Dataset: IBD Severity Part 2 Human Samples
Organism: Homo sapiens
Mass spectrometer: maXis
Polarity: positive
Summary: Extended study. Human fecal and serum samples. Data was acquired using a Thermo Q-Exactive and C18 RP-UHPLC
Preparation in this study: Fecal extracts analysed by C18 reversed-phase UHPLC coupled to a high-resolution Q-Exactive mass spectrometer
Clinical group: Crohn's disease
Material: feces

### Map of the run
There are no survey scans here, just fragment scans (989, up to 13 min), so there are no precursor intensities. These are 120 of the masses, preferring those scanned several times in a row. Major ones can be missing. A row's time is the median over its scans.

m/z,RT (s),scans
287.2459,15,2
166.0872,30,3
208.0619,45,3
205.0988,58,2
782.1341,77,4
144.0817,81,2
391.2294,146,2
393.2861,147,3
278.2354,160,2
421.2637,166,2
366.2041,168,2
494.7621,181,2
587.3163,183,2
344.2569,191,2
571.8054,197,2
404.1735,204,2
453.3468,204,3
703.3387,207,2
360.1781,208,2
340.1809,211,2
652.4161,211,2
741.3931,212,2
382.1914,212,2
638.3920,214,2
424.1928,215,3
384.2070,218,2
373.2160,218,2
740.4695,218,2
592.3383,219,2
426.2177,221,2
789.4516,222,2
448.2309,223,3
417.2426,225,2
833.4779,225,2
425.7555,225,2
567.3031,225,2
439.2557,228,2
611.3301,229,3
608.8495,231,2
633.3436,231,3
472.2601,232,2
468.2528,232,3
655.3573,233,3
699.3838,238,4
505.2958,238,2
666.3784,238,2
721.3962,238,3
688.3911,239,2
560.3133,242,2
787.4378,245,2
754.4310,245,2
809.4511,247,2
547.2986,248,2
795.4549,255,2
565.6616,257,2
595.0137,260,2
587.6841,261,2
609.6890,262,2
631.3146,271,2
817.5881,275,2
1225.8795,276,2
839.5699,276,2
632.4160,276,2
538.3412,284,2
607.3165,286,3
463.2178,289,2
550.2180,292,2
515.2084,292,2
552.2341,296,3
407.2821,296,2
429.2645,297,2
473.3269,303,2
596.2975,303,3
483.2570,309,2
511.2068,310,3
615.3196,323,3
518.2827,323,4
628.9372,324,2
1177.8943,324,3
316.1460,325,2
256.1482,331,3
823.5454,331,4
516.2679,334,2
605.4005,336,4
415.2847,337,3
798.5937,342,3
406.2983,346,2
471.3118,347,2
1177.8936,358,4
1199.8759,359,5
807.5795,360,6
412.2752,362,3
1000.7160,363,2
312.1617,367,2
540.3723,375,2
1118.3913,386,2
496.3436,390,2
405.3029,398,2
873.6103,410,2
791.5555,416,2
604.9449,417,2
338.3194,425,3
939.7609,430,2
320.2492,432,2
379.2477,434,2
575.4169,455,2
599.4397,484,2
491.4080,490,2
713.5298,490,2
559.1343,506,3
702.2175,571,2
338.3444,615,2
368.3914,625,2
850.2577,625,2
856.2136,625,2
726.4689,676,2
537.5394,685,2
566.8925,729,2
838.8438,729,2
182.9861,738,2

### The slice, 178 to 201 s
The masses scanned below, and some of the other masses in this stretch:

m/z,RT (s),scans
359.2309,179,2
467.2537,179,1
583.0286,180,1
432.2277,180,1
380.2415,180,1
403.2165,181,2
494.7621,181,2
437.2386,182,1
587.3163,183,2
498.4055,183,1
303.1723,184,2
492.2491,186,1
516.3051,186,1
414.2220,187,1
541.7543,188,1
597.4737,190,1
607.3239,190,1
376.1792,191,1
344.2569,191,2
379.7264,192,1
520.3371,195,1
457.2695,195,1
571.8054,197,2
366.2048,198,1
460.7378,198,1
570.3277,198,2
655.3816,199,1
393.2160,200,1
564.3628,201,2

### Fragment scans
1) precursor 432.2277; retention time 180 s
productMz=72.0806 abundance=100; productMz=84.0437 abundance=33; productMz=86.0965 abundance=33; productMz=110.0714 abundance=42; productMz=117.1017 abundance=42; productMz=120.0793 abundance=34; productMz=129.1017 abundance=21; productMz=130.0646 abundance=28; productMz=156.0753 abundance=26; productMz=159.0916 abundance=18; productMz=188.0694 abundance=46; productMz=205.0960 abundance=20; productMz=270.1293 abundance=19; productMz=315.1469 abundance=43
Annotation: Ion formula probably C21H30N5O5+. The call may need more than this one scan. Estimated probability 0.62.
Fragment ions:
- 72.0806: C4H10N+
- 84.0437: C4H6NO+
- 86.0965: C5H12N+
- 110.0714: C5H8N3+
- 117.1017: C5H13N2O+
- 129.1017: C6H13N2O+
- 130.0646: C9H8N+
- 159.0916: C10H11N2+
- 205.0960: C11H13N2O2+

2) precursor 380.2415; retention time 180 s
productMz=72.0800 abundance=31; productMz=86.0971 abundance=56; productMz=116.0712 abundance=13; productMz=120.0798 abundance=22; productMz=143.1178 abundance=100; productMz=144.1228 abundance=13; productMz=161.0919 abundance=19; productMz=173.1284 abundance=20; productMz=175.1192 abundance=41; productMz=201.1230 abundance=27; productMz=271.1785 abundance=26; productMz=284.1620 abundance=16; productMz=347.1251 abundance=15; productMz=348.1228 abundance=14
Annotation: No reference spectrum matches. No confident formula. Small ions: 173.1284 C8H17N2O2+, 161.0919 C6H13N2O3+, 143.1178 C7H15N2O+.

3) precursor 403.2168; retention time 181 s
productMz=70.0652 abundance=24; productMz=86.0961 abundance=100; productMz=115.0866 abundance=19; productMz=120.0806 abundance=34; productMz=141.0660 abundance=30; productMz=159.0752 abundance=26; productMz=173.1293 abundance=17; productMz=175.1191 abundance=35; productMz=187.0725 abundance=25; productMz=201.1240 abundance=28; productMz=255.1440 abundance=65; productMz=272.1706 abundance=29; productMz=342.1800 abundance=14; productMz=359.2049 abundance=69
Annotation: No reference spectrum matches. No confident formula. Small ions: 141.0660 C6H9N2O2+, 120.0806 C8H10N+, 115.0866 C5H11N2O+, 86.0961 C5H12N+, 70.0652 C4H8N+. Often a marker: 120.0806 (phenylalanine immonium), 86.0961 (leucine or isoleucine immonium), 70.0652 (proline immonium); isomers are possible.

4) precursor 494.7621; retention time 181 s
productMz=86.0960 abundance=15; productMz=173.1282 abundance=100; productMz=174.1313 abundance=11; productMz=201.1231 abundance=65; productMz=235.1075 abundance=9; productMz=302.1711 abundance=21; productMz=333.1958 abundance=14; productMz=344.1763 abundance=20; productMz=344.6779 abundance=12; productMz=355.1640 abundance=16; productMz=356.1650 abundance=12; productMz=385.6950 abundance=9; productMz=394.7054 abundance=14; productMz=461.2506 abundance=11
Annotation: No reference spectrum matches. No confident formula. Small ions: 173.1282 C8H17N2O2+, 86.0960 C5H12N+.

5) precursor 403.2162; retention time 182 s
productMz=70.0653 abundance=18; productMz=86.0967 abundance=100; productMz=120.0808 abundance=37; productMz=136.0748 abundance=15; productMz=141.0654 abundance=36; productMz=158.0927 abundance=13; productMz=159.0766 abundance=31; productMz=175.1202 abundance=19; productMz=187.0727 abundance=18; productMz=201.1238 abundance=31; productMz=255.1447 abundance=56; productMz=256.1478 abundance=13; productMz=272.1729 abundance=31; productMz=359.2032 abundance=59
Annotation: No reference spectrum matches. No confident formula. Small ions: 159.0766 C6H11N2O3+, 141.0654 C6H9N2O2+, 120.0808 C8H10N+, 86.0967 C5H12N+, 70.0653 C4H8N+. Often a marker: 120.0808 (phenylalanine immonium), 86.0967 (leucine or isoleucine immonium), 70.0653 (proline immonium); isomers are possible.

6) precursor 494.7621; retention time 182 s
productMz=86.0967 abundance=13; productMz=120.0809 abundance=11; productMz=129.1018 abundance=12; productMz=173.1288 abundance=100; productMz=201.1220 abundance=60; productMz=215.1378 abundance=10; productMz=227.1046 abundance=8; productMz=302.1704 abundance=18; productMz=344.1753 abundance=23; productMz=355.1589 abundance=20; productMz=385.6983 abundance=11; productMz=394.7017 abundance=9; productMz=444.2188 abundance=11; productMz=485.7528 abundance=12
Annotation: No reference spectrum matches. No confident formula. Small ions: 129.1018 C6H13N2O+, 120.0809 C8H10N+, 86.0967 C5H12N+.

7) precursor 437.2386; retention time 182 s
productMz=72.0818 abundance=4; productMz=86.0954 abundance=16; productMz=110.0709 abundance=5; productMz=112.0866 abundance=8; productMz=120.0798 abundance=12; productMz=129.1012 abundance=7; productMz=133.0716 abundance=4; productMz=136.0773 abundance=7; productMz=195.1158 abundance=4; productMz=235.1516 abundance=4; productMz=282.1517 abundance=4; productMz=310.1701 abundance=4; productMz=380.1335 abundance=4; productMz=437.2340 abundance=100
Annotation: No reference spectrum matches. No confident formula. Small ions: 112.0866 C5H10N3+, 110.0709 C5H8N3+. Often a marker: 110.0709 (histidine immonium); isomers are possible.

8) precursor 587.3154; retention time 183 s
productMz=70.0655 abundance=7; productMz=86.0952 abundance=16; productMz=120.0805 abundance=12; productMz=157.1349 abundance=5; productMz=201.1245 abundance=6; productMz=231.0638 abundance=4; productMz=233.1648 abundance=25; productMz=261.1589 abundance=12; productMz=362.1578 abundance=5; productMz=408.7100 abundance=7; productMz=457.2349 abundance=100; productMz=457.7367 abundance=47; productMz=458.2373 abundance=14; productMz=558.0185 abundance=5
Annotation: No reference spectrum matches. No confident formula. Small ions: 120.0805 C8H10N+, 70.0655 C4H8N+.

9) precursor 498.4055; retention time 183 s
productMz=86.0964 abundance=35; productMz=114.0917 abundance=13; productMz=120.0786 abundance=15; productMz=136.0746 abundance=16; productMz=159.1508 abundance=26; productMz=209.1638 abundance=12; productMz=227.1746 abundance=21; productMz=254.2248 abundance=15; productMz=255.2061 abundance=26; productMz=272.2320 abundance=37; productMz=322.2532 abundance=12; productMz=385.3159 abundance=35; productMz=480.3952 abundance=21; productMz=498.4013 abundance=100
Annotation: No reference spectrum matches. No confident formula. Small ions: 114.0917 C6H12NO+, 86.0964 C5H12N+. Often a marker: 86.0964 (leucine or isoleucine immonium); isomers are possible.

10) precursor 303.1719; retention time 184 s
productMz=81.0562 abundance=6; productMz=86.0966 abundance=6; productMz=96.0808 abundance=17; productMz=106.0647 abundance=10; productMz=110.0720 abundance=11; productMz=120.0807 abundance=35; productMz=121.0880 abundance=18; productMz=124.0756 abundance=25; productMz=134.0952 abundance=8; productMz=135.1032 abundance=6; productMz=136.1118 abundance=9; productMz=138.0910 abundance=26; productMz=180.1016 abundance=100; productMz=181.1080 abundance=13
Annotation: The ion is C17H23N2O3+. Estimated probability 0.99.
Fragment ions:
- 86.0966: C5H12N+
- 96.0808: C6H10N+
- 106.0647: C7H8N+
- 120.0807: C8H10N+
- 121.0880: C8H11N+•
- 124.0756: C7H10NO+
- 134.0952: C9H12N+
- 136.1118: C9H14N+
- 138.0910: C8H12NO+
- 180.1016: C10H14NO2+

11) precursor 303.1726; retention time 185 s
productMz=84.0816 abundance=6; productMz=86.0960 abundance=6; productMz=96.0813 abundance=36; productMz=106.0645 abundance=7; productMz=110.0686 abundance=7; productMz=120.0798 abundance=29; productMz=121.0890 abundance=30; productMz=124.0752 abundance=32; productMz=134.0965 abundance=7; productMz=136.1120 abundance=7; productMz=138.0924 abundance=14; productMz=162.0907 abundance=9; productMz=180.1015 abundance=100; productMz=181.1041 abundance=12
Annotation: The ion is C17H23N2O3+. Estimated probability 0.99.
Fragment ions:
- 84.0816: C5H10N+
- 86.0960: C5H12N+
- 96.0813: C6H10N+
- 106.0645: C7H8N+
- 120.0798: C8H10N+
- 121.0890: C8H11N+•
- 124.0752: C7H10NO+
- 134.0965: C9H12N+
- 136.1120: C9H14N+
- 162.0907: C10H12NO+
- 180.1015: C10H14NO2+

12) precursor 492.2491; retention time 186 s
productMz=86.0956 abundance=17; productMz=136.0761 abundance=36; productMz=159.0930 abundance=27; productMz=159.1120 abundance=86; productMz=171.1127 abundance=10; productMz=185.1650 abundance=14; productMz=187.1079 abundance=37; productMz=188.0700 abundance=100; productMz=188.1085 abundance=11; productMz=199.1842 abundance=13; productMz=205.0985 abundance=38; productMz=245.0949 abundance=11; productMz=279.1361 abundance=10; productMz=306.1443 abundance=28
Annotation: Ion C23H34N5O7+, likely [M+H]+ of C23H33N5O7; structure open. Estimated probability 0.93.
Fragment ions:
- 86.0956: C5H12N+
- 136.0761: C8H10NO+
- 159.1120: C7H15N2O2+
- 171.1127: C8H15N2O2+
- 185.1650: C10H21N2O+
- 187.1079: C8H15N2O3+
- 188.0700: C11H10NO2+
- 245.0949: C18H13O+
- 279.1361: C17H17N3O+•
- 306.1443: C15H20N3O4+
Candidates for C23H33N5O7 [M+H]+, with the chance of each:
- CC(C)C(NC(=O)C(N)CO)C(=O)NC(C(=O)NC(Cc1c[nH]c2ccccc12)C(=O)O)C(C)O (in silico) (0.21)
- not listed (0.79)

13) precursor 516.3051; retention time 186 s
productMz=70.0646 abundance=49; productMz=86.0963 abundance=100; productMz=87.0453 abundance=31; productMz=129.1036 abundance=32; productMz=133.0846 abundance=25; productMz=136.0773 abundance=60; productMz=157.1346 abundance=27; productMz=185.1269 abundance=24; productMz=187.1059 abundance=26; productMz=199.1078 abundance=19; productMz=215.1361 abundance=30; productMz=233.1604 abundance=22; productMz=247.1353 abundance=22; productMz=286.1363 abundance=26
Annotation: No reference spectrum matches. No confident formula. Small ions: 86.0963 C5H12N+, 70.0646 C4H8N+. Often a marker: 86.0963 (leucine or isoleucine immonium), 70.0646 (proline immonium); isomers are possible.

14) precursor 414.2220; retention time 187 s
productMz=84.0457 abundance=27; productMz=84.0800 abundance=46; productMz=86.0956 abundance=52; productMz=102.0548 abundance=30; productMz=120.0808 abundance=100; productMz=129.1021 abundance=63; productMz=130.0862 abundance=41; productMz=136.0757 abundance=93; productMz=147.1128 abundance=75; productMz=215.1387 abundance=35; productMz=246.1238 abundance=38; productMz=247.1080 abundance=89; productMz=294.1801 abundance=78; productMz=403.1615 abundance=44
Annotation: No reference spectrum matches. No confident formula. Small ions: 147.1128 C6H15N2O2+, 136.0757 C8H10NO+, 130.0862 C6H12NO2+, 129.1021 C6H13N2O+, 120.0808 C8H10N+, 102.0548 C4H8NO2+, 84.0800 C5H10N+. Often a marker: 136.0757 (tyrosine immonium), 120.0808 (phenylalanine immonium), 84.0800 (lysine or pipecolate immonium); isomers are possible.

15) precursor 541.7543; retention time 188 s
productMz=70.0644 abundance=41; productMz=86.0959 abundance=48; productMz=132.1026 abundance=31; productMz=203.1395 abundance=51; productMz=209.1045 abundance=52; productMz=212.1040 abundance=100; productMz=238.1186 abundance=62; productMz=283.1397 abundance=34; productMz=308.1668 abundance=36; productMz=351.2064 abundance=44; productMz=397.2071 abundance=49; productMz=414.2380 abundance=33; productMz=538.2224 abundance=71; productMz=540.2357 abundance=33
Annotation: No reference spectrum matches. No confident formula. Small ions: 86.0959 C5H12N+, 70.0644 C4H8N+. Often a marker: 86.0959 (leucine or isoleucine immonium), 70.0644 (proline immonium); isomers are possible.

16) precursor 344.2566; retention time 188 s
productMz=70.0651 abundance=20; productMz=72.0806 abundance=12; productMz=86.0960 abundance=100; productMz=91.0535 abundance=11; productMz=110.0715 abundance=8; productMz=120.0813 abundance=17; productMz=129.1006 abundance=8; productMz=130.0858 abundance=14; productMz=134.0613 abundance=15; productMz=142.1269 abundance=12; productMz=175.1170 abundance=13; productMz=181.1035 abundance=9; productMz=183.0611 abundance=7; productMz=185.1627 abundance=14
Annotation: Ion C17H34N3O4+, likely [M+H]+ of C17H33N3O4; structure open. Estimated probability 0.74.
Fragment ions:
- 70.0651: C4H8N+
- 72.0806: C4H10N+
- 86.0960: C5H12N+
- 91.0535: C7H7+
- 110.0715: C5H8N3+
- 120.0813: C8H10N+
- 130.0858: C6H12NO2+

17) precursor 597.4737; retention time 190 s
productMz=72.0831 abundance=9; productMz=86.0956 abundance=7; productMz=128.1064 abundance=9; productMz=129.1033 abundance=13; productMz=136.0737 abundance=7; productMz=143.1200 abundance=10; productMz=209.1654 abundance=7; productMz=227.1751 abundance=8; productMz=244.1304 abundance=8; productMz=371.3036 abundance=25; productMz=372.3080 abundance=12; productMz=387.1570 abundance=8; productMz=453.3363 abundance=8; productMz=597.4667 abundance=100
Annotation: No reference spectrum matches. No confident formula. Small ions: 128.1064 C7H14NO+.

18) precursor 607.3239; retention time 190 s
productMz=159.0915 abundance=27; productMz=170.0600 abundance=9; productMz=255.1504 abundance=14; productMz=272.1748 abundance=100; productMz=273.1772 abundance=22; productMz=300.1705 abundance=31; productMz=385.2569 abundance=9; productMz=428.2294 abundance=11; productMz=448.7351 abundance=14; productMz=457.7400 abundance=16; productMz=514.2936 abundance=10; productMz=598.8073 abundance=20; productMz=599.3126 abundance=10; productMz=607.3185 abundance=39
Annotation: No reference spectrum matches. No confident formula. Small ions: 159.0915 C10H11N2+. Often a marker: 159.0915 (tryptophan immonium); isomers are possible.

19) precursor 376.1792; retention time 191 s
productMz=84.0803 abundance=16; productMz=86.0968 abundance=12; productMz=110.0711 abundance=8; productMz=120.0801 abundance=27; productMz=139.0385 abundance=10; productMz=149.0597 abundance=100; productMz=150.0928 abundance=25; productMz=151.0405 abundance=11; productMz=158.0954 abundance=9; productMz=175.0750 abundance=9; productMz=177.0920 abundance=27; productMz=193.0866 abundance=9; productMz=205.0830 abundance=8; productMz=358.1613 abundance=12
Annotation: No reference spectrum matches. No confident formula. Small ions: 139.0385 C7H7O3+, 120.0801 C8H10N+, 110.0711 C5H8N3+, 86.0968 C5H12N+, 84.0803 C5H10N+. Often a marker: 120.0801 (phenylalanine immonium), 84.0803 (lysine or pipecolate immonium); isomers are possible.

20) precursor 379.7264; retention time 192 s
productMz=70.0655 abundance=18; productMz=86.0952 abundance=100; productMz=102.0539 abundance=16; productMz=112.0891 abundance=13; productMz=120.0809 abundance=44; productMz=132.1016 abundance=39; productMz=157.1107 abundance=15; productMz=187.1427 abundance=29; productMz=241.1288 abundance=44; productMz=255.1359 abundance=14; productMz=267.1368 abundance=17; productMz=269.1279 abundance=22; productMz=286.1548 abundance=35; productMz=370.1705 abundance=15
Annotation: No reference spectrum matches. No confident formula. Small ions: 132.1016 C6H14NO2+, 120.0809 C8H10N+, 70.0655 C4H8N+. Often a marker: 120.0809 (phenylalanine immonium), 70.0655 (proline immonium); isomers are possible.

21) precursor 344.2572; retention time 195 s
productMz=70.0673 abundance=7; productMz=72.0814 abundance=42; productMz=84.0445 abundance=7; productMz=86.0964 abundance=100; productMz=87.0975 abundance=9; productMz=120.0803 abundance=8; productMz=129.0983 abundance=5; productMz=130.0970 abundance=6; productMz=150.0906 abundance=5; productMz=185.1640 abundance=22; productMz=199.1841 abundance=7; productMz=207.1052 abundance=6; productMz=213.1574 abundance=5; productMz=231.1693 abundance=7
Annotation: Ion C17H34N3O4+, likely [M+H]+ of C17H33N3O4; structure open. Estimated probability 0.95. Class: Polypeptides.
Fragment ions:
- 72.0814: C4H10N+
- 84.0445: C4H6NO+
- 86.0964: C5H12N+
- 120.0803: C8H10N+
- 130.0970: C5H12N3O+
- 150.0906: C9H12NO+
- 185.1640: C10H21N2O+
- 231.1693: C11H23N2O3+
Candidates for C17H33N3O4 [M+H]+, with the chance of each:
- Val-Ile-Ile, CCC(C)C(NC(=O)C(NC(=O)C(N)C(C)C)C(C)CC)C(=O)O (0.06)
- Val-Ile-Leu, CCC(C)C(NC(=O)C(N)C(C)C)C(=O)NC(CC(C)C)C(=O)O (0.04)
- Val-Leu-Ile, CCC(C)C(NC(=O)C(CC(C)C)NC(=O)C(N)C(C)C)C(=O)O (0.03)
- not listed (0.87)

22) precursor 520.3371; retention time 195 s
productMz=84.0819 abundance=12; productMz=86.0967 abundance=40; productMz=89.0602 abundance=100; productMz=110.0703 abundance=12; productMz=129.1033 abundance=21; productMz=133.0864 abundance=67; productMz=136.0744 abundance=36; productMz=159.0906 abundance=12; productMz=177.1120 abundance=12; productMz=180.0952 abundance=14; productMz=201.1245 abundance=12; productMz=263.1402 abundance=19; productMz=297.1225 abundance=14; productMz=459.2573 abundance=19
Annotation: Ion formula probably C22H50NO12+. Estimated probability 0.83.
Fragment ions:
- 89.0602: C4H9O2+
- 133.0864: C6H13O3+
- 177.1120: C8H17O4+

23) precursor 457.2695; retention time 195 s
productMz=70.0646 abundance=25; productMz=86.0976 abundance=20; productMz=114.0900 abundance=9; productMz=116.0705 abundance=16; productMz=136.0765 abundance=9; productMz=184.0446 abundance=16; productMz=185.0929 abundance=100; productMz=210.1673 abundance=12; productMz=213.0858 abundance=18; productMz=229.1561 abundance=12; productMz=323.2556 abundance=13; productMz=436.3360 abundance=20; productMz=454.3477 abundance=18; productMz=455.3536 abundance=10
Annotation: Ion formula probably C21H37N4O7+.

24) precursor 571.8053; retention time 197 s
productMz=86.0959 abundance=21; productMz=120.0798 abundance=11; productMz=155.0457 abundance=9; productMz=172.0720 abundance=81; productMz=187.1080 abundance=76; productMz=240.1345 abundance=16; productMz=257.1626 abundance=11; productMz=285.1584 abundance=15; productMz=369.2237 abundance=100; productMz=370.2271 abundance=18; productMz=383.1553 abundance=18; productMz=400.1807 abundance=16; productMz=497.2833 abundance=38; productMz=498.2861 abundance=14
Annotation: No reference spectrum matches. No confident formula. Small ions: 86.0959 C5H12N+. Often a marker: 86.0959 (leucine or isoleucine immonium); isomers are possible.

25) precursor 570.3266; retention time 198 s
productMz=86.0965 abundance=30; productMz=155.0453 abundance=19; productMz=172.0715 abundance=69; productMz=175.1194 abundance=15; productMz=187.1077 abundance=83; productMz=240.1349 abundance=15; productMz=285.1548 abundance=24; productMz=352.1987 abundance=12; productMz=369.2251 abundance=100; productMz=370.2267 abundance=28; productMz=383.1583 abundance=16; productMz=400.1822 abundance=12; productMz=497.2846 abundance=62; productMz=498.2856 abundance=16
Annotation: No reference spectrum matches. No confident formula. Small ions: 172.0715 C6H10N3O3+, 155.0453 C6H7N2O3+, 86.0965 C5H12N+. Often a marker: 86.0965 (leucine or isoleucine immonium); isomers are possible.

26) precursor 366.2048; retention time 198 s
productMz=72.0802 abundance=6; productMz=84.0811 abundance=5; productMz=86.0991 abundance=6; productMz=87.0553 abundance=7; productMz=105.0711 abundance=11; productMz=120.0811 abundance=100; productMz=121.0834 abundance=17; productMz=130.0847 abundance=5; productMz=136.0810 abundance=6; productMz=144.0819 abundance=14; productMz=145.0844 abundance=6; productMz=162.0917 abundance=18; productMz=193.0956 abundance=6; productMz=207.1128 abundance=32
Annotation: Ion C18H28N3O5+, likely [M+H]+ of C18H27N3O5; structure open. A better scan would help confirm this. Estimated probability 0.92.
Fragment ions:
- 72.0802: C4H10N+
- 84.0811: C5H10N+
- 87.0553: C3H7N2O+
- 120.0811: C8H10N+
- 162.0917: C10H12NO+
- 207.1128: C11H15N2O2+
Candidates for C18H27N3O5 [M+H]+, with the chance of each:
- Ser-Phe-Ile, CCC(C)C(NC(=O)C(Cc1ccccc1)NC(=O)C(N)CO)C(=O)O (0.06)
- Ser-Phe-Leu, CC(C)CC(NC(=O)C(Cc1ccccc1)NC(=O)C(N)CO)C(=O)O (0.06)
- not listed (0.88)

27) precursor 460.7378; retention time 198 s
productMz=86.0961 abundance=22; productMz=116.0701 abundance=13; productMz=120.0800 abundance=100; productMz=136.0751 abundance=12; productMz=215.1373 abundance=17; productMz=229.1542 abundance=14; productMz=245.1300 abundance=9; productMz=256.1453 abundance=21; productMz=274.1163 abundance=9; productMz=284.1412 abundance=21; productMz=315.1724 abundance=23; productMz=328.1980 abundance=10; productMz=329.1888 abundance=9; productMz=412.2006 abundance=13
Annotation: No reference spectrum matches. No confident formula. Small ions: 120.0800 C8H10N+, 116.0701 C5H10NO2+, 86.0961 C5H12N+. Often a marker: 120.0800 (phenylalanine immonium), 86.0961 (leucine or isoleucine immonium); isomers are possible.

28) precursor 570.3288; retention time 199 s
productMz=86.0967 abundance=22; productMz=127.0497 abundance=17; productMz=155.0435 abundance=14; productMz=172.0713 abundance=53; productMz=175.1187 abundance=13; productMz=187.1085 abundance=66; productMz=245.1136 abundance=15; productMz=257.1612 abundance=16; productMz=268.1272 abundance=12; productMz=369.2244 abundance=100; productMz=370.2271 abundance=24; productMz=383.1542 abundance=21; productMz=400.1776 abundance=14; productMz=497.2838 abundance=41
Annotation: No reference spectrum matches. No confident formula. Small ions: 172.0713 C6H10N3O3+, 127.0497 C5H7N2O2+, 86.0967 C5H12N+. Often a marker: 86.0967 (leucine or isoleucine immonium); isomers are possible.

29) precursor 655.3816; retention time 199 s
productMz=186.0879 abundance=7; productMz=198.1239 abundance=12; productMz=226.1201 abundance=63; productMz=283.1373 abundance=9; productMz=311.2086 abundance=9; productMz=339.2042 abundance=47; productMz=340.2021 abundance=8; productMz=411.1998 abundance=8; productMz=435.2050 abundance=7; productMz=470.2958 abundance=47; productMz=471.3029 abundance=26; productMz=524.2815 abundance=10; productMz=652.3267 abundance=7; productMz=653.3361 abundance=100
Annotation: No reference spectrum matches. No confident formula.

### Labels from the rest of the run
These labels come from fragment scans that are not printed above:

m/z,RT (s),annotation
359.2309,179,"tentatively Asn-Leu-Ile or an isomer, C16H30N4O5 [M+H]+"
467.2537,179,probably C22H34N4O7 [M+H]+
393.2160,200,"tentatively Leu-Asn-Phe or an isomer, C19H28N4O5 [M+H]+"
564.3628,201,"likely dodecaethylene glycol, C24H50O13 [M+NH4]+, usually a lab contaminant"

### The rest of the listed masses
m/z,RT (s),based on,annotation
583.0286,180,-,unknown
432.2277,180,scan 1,tentatively C21H30N5O5+
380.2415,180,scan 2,unknown
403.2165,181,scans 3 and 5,unknown
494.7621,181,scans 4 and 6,unknown
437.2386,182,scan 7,unknown
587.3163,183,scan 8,unknown
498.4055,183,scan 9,unknown
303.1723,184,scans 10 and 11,C17H23N2O3+
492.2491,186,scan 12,probably C23H33N5O7 [M+H]+
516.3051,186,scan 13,unknown
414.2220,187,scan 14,unknown
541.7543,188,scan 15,unknown
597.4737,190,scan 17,unknown
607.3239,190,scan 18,unknown
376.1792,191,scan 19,unknown
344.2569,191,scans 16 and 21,probably C17H33N3O4 [M+H]+
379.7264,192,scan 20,unknown
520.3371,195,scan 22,"tentatively C22H50NO12+, in a PEG-type series, so probably a contaminant"
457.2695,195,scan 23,tentatively C21H37N4O7+
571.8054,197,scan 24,unknown
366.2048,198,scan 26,probably C18H27N3O5 [M+H]+
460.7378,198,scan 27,unknown
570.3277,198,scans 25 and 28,unknown
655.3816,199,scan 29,unknown